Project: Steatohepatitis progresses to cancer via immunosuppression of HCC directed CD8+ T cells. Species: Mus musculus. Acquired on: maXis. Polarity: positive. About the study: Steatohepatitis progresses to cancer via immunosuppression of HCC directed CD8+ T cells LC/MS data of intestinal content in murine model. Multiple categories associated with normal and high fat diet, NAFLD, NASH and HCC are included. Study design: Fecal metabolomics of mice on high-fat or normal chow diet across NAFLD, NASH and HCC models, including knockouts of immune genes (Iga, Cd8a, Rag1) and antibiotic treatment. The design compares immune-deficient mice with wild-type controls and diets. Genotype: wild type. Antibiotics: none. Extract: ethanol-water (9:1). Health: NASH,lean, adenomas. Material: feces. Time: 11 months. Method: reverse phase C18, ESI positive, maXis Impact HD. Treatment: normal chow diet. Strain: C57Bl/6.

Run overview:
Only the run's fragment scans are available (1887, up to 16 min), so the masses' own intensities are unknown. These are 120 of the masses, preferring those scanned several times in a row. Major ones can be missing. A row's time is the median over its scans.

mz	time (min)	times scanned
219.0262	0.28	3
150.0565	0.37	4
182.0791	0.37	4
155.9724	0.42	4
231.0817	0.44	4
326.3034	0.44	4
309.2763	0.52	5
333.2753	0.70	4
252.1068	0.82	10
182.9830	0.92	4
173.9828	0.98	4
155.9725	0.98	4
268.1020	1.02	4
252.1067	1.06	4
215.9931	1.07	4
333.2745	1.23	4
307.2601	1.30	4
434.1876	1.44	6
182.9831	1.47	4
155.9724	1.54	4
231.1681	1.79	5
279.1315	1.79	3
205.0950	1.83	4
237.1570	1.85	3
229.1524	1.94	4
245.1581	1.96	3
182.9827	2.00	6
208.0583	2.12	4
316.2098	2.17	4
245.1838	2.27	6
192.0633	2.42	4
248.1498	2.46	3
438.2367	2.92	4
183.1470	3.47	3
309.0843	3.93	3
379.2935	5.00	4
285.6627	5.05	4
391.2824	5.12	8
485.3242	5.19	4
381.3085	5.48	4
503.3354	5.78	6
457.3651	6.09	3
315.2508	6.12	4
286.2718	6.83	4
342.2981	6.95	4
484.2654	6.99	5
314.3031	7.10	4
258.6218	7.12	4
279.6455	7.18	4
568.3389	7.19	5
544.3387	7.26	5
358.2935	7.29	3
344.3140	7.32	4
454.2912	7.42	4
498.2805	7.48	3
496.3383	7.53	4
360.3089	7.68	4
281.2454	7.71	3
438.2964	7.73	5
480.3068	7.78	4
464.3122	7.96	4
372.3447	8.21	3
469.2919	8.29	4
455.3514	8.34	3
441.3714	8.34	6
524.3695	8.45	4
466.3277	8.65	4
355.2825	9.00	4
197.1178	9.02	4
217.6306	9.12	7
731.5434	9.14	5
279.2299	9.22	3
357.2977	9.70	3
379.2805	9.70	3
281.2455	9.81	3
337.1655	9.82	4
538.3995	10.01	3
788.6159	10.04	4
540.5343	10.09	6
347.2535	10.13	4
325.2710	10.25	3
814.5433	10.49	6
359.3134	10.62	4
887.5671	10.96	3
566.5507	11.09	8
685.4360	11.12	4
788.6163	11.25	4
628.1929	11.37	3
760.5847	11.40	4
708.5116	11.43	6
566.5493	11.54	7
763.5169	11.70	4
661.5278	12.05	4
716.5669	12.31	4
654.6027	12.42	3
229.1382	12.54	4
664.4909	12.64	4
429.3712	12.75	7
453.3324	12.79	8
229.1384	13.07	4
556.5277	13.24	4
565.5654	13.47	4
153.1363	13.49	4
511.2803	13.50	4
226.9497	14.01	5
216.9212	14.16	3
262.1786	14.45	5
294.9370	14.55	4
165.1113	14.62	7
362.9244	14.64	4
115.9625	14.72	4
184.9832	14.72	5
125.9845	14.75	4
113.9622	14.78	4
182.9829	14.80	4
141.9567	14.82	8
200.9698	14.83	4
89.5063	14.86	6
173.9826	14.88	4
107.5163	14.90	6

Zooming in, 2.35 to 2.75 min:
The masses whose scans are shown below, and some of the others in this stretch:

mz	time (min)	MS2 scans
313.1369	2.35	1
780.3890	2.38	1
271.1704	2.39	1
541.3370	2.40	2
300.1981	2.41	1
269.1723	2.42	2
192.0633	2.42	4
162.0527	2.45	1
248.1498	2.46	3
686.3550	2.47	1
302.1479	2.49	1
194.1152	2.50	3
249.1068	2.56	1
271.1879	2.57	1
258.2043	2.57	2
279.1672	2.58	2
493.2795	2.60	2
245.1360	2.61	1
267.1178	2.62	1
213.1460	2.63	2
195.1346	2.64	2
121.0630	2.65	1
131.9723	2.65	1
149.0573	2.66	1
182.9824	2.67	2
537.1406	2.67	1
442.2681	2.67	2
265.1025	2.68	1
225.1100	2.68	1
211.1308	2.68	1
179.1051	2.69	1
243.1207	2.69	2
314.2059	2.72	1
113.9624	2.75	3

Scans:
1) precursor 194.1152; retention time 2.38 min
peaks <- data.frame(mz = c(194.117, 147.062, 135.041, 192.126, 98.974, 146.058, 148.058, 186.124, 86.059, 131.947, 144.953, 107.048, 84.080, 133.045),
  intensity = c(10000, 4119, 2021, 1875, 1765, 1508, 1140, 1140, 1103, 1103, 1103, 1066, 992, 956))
Ion formula probably C11H16NO2+. A better scan would help confirm this.

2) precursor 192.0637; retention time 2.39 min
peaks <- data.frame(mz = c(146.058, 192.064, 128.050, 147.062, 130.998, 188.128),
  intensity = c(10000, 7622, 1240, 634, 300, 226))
The ion is C10H10NO3+. A better scan would help confirm this.

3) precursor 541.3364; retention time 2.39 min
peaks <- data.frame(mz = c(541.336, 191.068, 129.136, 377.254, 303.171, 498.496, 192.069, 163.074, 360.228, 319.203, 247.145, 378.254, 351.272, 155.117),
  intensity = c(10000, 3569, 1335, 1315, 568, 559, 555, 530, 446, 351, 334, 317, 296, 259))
Ion C30H45N4O5+, likely [M+H]+ of C30H44N4O5; structure open. A better scan would help confirm this. Confidence 0.81.
Peaks: 155.117: C8H15N2O+; 247.145: C14H19N2O2+; 303.171: C17H23N2O3+; 377.254: C20H33N4O3+; 378.254: C24H32N3O+; 541.336: C30H45N4O5+ (precursor)

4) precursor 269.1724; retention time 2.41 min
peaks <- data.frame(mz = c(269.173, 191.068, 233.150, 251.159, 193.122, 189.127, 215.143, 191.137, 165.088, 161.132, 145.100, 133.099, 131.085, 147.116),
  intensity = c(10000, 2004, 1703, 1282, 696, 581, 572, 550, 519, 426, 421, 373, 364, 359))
The ion is C15H25O4+. A better scan would help confirm this.

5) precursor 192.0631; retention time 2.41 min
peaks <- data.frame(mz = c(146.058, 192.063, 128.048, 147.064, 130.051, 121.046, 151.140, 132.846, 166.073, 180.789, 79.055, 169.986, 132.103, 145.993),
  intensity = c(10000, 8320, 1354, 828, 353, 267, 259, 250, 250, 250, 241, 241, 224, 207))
Precursor loses CH2O2 to 146.058, CH2O2 + H2O to 128.048.

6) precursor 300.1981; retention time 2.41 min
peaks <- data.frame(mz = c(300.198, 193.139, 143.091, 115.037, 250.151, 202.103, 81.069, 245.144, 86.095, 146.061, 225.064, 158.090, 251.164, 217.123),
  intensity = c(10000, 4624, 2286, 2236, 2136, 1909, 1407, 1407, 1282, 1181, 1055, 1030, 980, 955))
By mass alone: 86.095 C5H12N+. Commonly read as 86.095 (leucine or isoleucine immonium), though other structures fit.

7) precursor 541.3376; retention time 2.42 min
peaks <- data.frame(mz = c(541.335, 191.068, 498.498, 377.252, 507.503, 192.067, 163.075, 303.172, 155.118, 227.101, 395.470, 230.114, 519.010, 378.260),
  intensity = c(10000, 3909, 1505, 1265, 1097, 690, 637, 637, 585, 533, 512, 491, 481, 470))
Ion C30H45N4O5+, likely [M+H]+ of C30H44N4O5; structure open. A better scan would help confirm this. Confidence 0.81.
Peaks: 155.118: C8H15N2O+; 163.075: C10H11O2+; 192.067: C10H10NO3+; 227.101: C10H15N2O4+; 230.114: C9H16N3O4+; 377.252: C20H33N4O3+; 378.260: C22H36NO4+; 541.335: C30H45N4O5+ (precursor)

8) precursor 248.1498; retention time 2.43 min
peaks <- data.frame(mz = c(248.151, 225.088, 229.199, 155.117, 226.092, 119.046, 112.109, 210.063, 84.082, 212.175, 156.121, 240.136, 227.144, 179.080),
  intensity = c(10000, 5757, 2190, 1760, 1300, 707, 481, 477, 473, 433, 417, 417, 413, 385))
Ion formula probably C11H22NO5+. A better scan would help confirm this.

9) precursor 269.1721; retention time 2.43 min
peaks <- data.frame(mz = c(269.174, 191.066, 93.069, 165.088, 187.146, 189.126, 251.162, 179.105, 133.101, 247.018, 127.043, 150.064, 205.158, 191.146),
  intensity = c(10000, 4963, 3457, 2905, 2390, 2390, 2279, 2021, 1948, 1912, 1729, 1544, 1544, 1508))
Ion formula probably C15H25O4+. A better scan would help confirm this. Much of the strong signal is not assigned to this ion.

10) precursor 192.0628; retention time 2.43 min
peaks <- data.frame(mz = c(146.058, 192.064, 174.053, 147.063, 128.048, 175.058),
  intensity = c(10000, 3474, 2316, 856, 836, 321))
Ion C10H10NO3+, likely [M+H]+ of C10H9NO3; structure open. Confidence 0.82.
Peaks: 146.058: C9H8NO+; 192.064: C10H10NO3+ (precursor)

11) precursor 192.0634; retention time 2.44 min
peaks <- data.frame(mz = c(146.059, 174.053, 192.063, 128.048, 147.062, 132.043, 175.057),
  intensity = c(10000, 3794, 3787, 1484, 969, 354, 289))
Likely (2-oxo-2,3-dihydro-1H-indol-3-yl)acetic acid, O=C(O)CC1C(O)=Nc2ccccc21 (C10H9NO3, [M+H]+). Confidence 0.78. Class: Indoles and derivatives.
Peaks: 128.048: C9H6N+; 146.059: C9H8NO+; 174.053: C10H8NO2+; 192.063: C10H10NO3+ (precursor)
Possible structures for C10H9NO3 [M+H]+ (probability): (2-oxo-2,3-dihydro-1H-indol-3-yl)acetic acid, O=C(O)CC1C(O)=Nc2ccccc21 78%; 4-hydroxy-1,2-dihydroquinoline-2-carboxylic acid, O=C(O)C1C=C(O)c2ccccc2N1 3%; something else 19%

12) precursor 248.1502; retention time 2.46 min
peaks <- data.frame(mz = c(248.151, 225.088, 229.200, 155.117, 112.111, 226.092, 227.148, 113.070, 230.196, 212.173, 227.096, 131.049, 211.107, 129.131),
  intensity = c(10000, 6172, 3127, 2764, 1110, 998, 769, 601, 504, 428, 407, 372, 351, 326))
Ion formula probably C11H22NO5+. A better scan would help confirm this. Much of the strong signal is not assigned to this ion.

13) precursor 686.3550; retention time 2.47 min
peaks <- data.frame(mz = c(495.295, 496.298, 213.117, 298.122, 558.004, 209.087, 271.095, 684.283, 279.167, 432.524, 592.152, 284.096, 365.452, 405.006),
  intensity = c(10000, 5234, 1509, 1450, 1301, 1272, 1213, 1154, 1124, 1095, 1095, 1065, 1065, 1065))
Tentative formulas, best first: C37H52NO11+ 0.11.

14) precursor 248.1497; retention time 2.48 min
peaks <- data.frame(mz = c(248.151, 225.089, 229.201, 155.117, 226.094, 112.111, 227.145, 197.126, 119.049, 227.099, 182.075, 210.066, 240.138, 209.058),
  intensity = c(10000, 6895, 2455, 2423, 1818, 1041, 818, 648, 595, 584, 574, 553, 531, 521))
The ion is C11H22NO5+. A better scan would help confirm this. Much of the strong signal is not assigned to this ion.

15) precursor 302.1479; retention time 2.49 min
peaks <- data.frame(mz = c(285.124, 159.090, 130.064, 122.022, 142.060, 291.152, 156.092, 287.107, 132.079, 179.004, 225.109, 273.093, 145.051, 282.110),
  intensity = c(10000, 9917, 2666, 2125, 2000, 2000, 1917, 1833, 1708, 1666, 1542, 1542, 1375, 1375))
Ion formula probably C16H20N3O3+. Confidence 0.55. Class: Carboxylic acids and derivatives.
Peaks: 122.022: C6H4NO2+; 130.064: C9H8N+; 132.079: C9H10N+; 142.060: C5H8N3O2+; 159.090: C10H11N2+; 285.124: C16H17N2O3+
Possible structures for C16H19N3O3 [M+H]+ (probability): trp-pro, NC(Cc1c[nH]c2ccccc12)C(=O)N1CCCC1C(=O)O 34%; something else 66%

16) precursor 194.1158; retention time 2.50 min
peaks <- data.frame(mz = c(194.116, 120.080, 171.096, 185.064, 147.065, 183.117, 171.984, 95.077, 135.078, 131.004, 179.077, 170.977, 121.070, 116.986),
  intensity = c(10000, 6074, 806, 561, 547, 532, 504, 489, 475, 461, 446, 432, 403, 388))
Ion C11H16NO2+, likely [M+H]+ of C11H15NO2; structure open. A better scan would help confirm this. Confidence 0.83.
Peaks: 120.080: C8H10N+; 194.116: C11H16NO2+ (precursor)

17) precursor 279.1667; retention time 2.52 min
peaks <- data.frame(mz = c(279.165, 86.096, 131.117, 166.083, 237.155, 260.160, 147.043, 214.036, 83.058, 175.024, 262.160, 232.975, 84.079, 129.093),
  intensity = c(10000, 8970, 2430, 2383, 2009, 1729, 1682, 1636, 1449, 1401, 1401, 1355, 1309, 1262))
Precursor loses C2H2O to 237.155. By mass alone: 86.096 C5H12N+. Commonly read as 86.096 (leucine or isoleucine immonium), though other structures fit.

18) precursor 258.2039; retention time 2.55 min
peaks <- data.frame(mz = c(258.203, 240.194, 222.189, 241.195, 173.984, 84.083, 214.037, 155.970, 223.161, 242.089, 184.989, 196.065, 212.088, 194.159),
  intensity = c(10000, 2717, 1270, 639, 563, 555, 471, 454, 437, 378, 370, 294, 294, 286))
Precursor loses H2O to 240.194.

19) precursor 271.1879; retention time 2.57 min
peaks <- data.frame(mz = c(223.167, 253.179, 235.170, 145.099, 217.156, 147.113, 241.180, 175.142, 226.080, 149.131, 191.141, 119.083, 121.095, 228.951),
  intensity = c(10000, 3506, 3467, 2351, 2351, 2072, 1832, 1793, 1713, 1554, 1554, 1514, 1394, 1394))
Ion formula probably C15H27O4+. A better scan would help confirm this.

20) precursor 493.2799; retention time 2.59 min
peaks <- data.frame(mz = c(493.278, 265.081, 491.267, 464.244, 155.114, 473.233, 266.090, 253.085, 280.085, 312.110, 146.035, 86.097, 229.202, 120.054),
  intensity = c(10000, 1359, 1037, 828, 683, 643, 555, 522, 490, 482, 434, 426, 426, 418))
Ion C28H37N4O4+, likely [M+H]+ of C28H36N4O4; structure open. A better scan would help confirm this. Confidence 0.83.
Peaks: 86.097: C5H12N+; 120.054: C6H6N3+; 146.035: C7H4N3O+; 229.202: C11H25N4O+; 253.085: C16H13O3+; 266.090: C15H12N3O2+; 493.278: C28H37N4O4+ (precursor)
Possible structures for C28H36N4O4 [M+H]+ (probability): O=C1C2c3cc(ccc3OC2c2ccc(O)cc2)C2CC(O)=NCCCN1CCCCNCCCN2 28%; O=C1CC2NCCCNCCCCN(CCCN1)C(=O)C=Cc1ccc(O)c(c1)Oc1ccc2cc1 10%; O=C1CC2NCCCNCCCCN(CCCN1)C(=O)C1c3c(cccc32)OC1c1ccc(O)cc1 9%; O=C1CC2NCCCCNCCCN(CCCN1)C(=O)C1c3cc2ccc3OC1c1ccc(O)cc1 5%; something else 48%

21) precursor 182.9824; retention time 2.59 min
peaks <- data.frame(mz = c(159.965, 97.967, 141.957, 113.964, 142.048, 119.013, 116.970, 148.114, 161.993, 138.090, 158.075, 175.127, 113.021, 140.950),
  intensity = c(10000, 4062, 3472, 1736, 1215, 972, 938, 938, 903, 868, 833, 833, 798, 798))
Reads as inorganic or metal-containing ion. Confidence 0.80.

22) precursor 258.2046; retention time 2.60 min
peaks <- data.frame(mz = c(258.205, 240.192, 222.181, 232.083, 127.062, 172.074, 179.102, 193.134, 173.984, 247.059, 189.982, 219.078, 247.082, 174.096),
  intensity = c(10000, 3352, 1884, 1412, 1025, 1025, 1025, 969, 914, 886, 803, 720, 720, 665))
The ion is C14H28NO3+. A better scan would help confirm this.

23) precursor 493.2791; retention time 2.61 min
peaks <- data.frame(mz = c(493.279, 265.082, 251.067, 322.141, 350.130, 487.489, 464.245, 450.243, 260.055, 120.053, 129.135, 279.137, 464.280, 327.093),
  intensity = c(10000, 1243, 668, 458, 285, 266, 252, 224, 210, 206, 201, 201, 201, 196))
Ion C28H37N4O4+, likely [M+H]+ of C28H36N4O4; structure open. A better scan would help confirm this. Confidence 0.78.
Peaks: 279.137: C19H19O2+; 322.141: C20H20NO3+; 450.243: C26H32N3O4+; 493.279: C28H37N4O4+ (precursor)
Possible structures for C28H36N4O4 [M+H]+ (probability): O=C1C2c3cc(ccc3OC2c2ccc(O)cc2)C2CC(O)=NCCCN1CCCCNCCCN2 25%; O=C1CC2NCCCNCCCCN(CCCN1)C(=O)C=Cc1ccc(O)c(c1)Oc1ccc2cc1 9%; O=C1CC2NCCCNCCCCN(CCCN1)C(=O)C1c3c(cccc32)OC1c1ccc(O)cc1 8%; O=C1CC2NCCCCNCCCN(CCCN1)C(=O)C1c3cc2ccc3OC1c1ccc(O)cc1 4%; something else 54%

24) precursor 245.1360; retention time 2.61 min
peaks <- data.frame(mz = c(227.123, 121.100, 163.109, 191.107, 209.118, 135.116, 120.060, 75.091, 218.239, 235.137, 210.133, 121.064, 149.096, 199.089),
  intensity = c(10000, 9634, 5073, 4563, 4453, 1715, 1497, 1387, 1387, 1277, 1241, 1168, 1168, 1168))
Ion formula probably C12H21O5+. A better scan would help confirm this.

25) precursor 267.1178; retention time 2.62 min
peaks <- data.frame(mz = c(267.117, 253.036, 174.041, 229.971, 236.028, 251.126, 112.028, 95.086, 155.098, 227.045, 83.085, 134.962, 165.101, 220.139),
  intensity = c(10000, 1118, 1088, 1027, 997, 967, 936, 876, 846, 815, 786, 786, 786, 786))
Ion formula probably C12H20NaO5+. Another ion of the same compound would help confirm this.

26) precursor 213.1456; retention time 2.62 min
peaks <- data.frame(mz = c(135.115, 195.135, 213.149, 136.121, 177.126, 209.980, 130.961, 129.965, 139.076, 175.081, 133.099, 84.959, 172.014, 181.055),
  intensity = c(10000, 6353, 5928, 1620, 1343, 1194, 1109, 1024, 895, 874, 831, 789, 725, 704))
Precursor loses H2O to 195.135. Tentative formulas, best first: C10H22NaO3+ 0.08.

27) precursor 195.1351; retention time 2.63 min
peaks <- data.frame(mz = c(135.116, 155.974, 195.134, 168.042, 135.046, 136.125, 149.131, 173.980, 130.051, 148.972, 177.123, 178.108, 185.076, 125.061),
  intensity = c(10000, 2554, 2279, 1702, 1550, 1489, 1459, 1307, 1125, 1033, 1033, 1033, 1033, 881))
Precursor loses NH3 to 178.108, H2O to 177.123.

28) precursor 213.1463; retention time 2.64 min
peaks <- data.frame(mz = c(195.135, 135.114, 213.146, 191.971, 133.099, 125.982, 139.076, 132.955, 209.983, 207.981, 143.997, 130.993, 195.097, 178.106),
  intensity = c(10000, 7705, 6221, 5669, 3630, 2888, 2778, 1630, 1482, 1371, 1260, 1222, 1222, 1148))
The ion is C12H21O3+. A better scan would help confirm this. Much of the strong signal is not assigned to this ion.

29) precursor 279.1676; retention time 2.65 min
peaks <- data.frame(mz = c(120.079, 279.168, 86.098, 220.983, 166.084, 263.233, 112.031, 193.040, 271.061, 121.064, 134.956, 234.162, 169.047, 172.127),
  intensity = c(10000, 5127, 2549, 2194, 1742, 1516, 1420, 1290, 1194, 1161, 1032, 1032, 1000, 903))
[M+H]+ of C15H22N2O3; a weak lead is H-Leu-Phe-OH, CC(C)CC(N)C(=O)NC(Cc1ccccc1)C(=O)O or something close to it. Confidence 0.52. Class: Carboxylic acids and derivatives. A better scan would help confirm this.
Peaks: 86.098: C5H12N+; 121.064: C8H9O+; 279.168: C15H23N2O3+ (precursor)
Possible structures for C15H22N2O3 [M+H]+ (probability): H-Leu-Phe-OH, CC(C)CC(N)C(=O)NC(Cc1ccccc1)C(=O)O 17%; H-Ile-Phe, CCC(C)C(N)C(=O)NC(Cc1ccccc1)C(=O)O 5%; something else 78%

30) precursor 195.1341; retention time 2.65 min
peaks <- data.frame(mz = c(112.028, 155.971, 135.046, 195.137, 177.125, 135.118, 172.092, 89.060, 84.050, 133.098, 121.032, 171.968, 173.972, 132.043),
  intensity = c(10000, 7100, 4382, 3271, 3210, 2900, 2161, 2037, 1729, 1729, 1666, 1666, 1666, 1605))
Precursor loses H2O to 177.125. By mass alone: 89.060 C4H9O2+. Commonly read as 89.060 (polyethylene glycol unit), though other structures fit.

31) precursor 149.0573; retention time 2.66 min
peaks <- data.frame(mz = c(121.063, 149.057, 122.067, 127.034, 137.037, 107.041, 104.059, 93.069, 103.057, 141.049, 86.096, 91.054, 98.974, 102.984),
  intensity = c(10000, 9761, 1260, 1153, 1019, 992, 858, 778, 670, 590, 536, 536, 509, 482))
Precursor loses CO to 121.063. By mass alone: 86.096 C5H12N+.

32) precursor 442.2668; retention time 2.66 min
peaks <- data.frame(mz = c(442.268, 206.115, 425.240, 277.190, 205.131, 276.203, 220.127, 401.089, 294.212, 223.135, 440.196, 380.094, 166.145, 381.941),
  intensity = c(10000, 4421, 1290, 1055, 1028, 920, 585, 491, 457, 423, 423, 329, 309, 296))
Precursor loses NH3 to 425.240. Tentative formulas, best first: C25H36N3O4+ 0.20.

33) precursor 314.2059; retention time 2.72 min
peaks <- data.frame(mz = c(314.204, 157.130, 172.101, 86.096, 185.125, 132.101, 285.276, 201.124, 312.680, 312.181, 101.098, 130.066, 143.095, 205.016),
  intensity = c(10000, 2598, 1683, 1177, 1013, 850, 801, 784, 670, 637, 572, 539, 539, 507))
By mass alone: 101.098 C6H13O+, 86.096 C5H12N+. Commonly read as 86.096 (leucine or isoleucine immonium), though other structures fit.

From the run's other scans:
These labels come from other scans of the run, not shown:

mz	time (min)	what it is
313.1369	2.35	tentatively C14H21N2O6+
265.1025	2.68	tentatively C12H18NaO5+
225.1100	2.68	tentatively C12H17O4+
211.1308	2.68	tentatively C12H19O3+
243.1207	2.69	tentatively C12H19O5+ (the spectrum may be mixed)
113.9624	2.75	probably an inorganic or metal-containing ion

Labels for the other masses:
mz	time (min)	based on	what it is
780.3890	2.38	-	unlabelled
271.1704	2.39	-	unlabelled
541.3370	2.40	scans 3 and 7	probably C30H44N4O5 [M+H]+
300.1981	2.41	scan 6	unlabelled
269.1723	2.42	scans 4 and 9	probably C15H25O4+
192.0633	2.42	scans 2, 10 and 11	likely (2-oxo-2,3-dihydro-1H-indol-3-yl)acetic acid, C10H9NO3 [M+H]+
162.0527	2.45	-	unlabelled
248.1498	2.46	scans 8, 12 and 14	tentatively C11H22NO5+
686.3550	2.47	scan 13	unlabelled
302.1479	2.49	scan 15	tentatively C16H20N3O3+
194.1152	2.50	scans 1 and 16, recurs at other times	probably C11H15NO2 [M+H]+ (perhaps background, or a peak's tail)
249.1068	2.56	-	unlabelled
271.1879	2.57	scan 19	tentatively C15H27O4+
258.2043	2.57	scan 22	probably C14H28NO3+
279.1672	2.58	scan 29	tentatively H-Leu-Phe-OH or an isomer, C15H22N2O3 [M+H]+
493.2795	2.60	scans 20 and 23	probably C28H36N4O4 [M+H]+
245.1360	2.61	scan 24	tentatively C12H21O5+
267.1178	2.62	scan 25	tentatively C12H20NaO5+
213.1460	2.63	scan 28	probably C12H21O3+ (the spectrum may be mixed)
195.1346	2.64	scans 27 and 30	unlabelled
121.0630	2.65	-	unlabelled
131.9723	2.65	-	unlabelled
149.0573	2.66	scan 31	unlabelled
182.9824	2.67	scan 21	probably an inorganic or metal-containing ion
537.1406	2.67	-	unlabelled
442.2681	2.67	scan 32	unlabelled
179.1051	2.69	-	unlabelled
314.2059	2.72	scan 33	unlabelled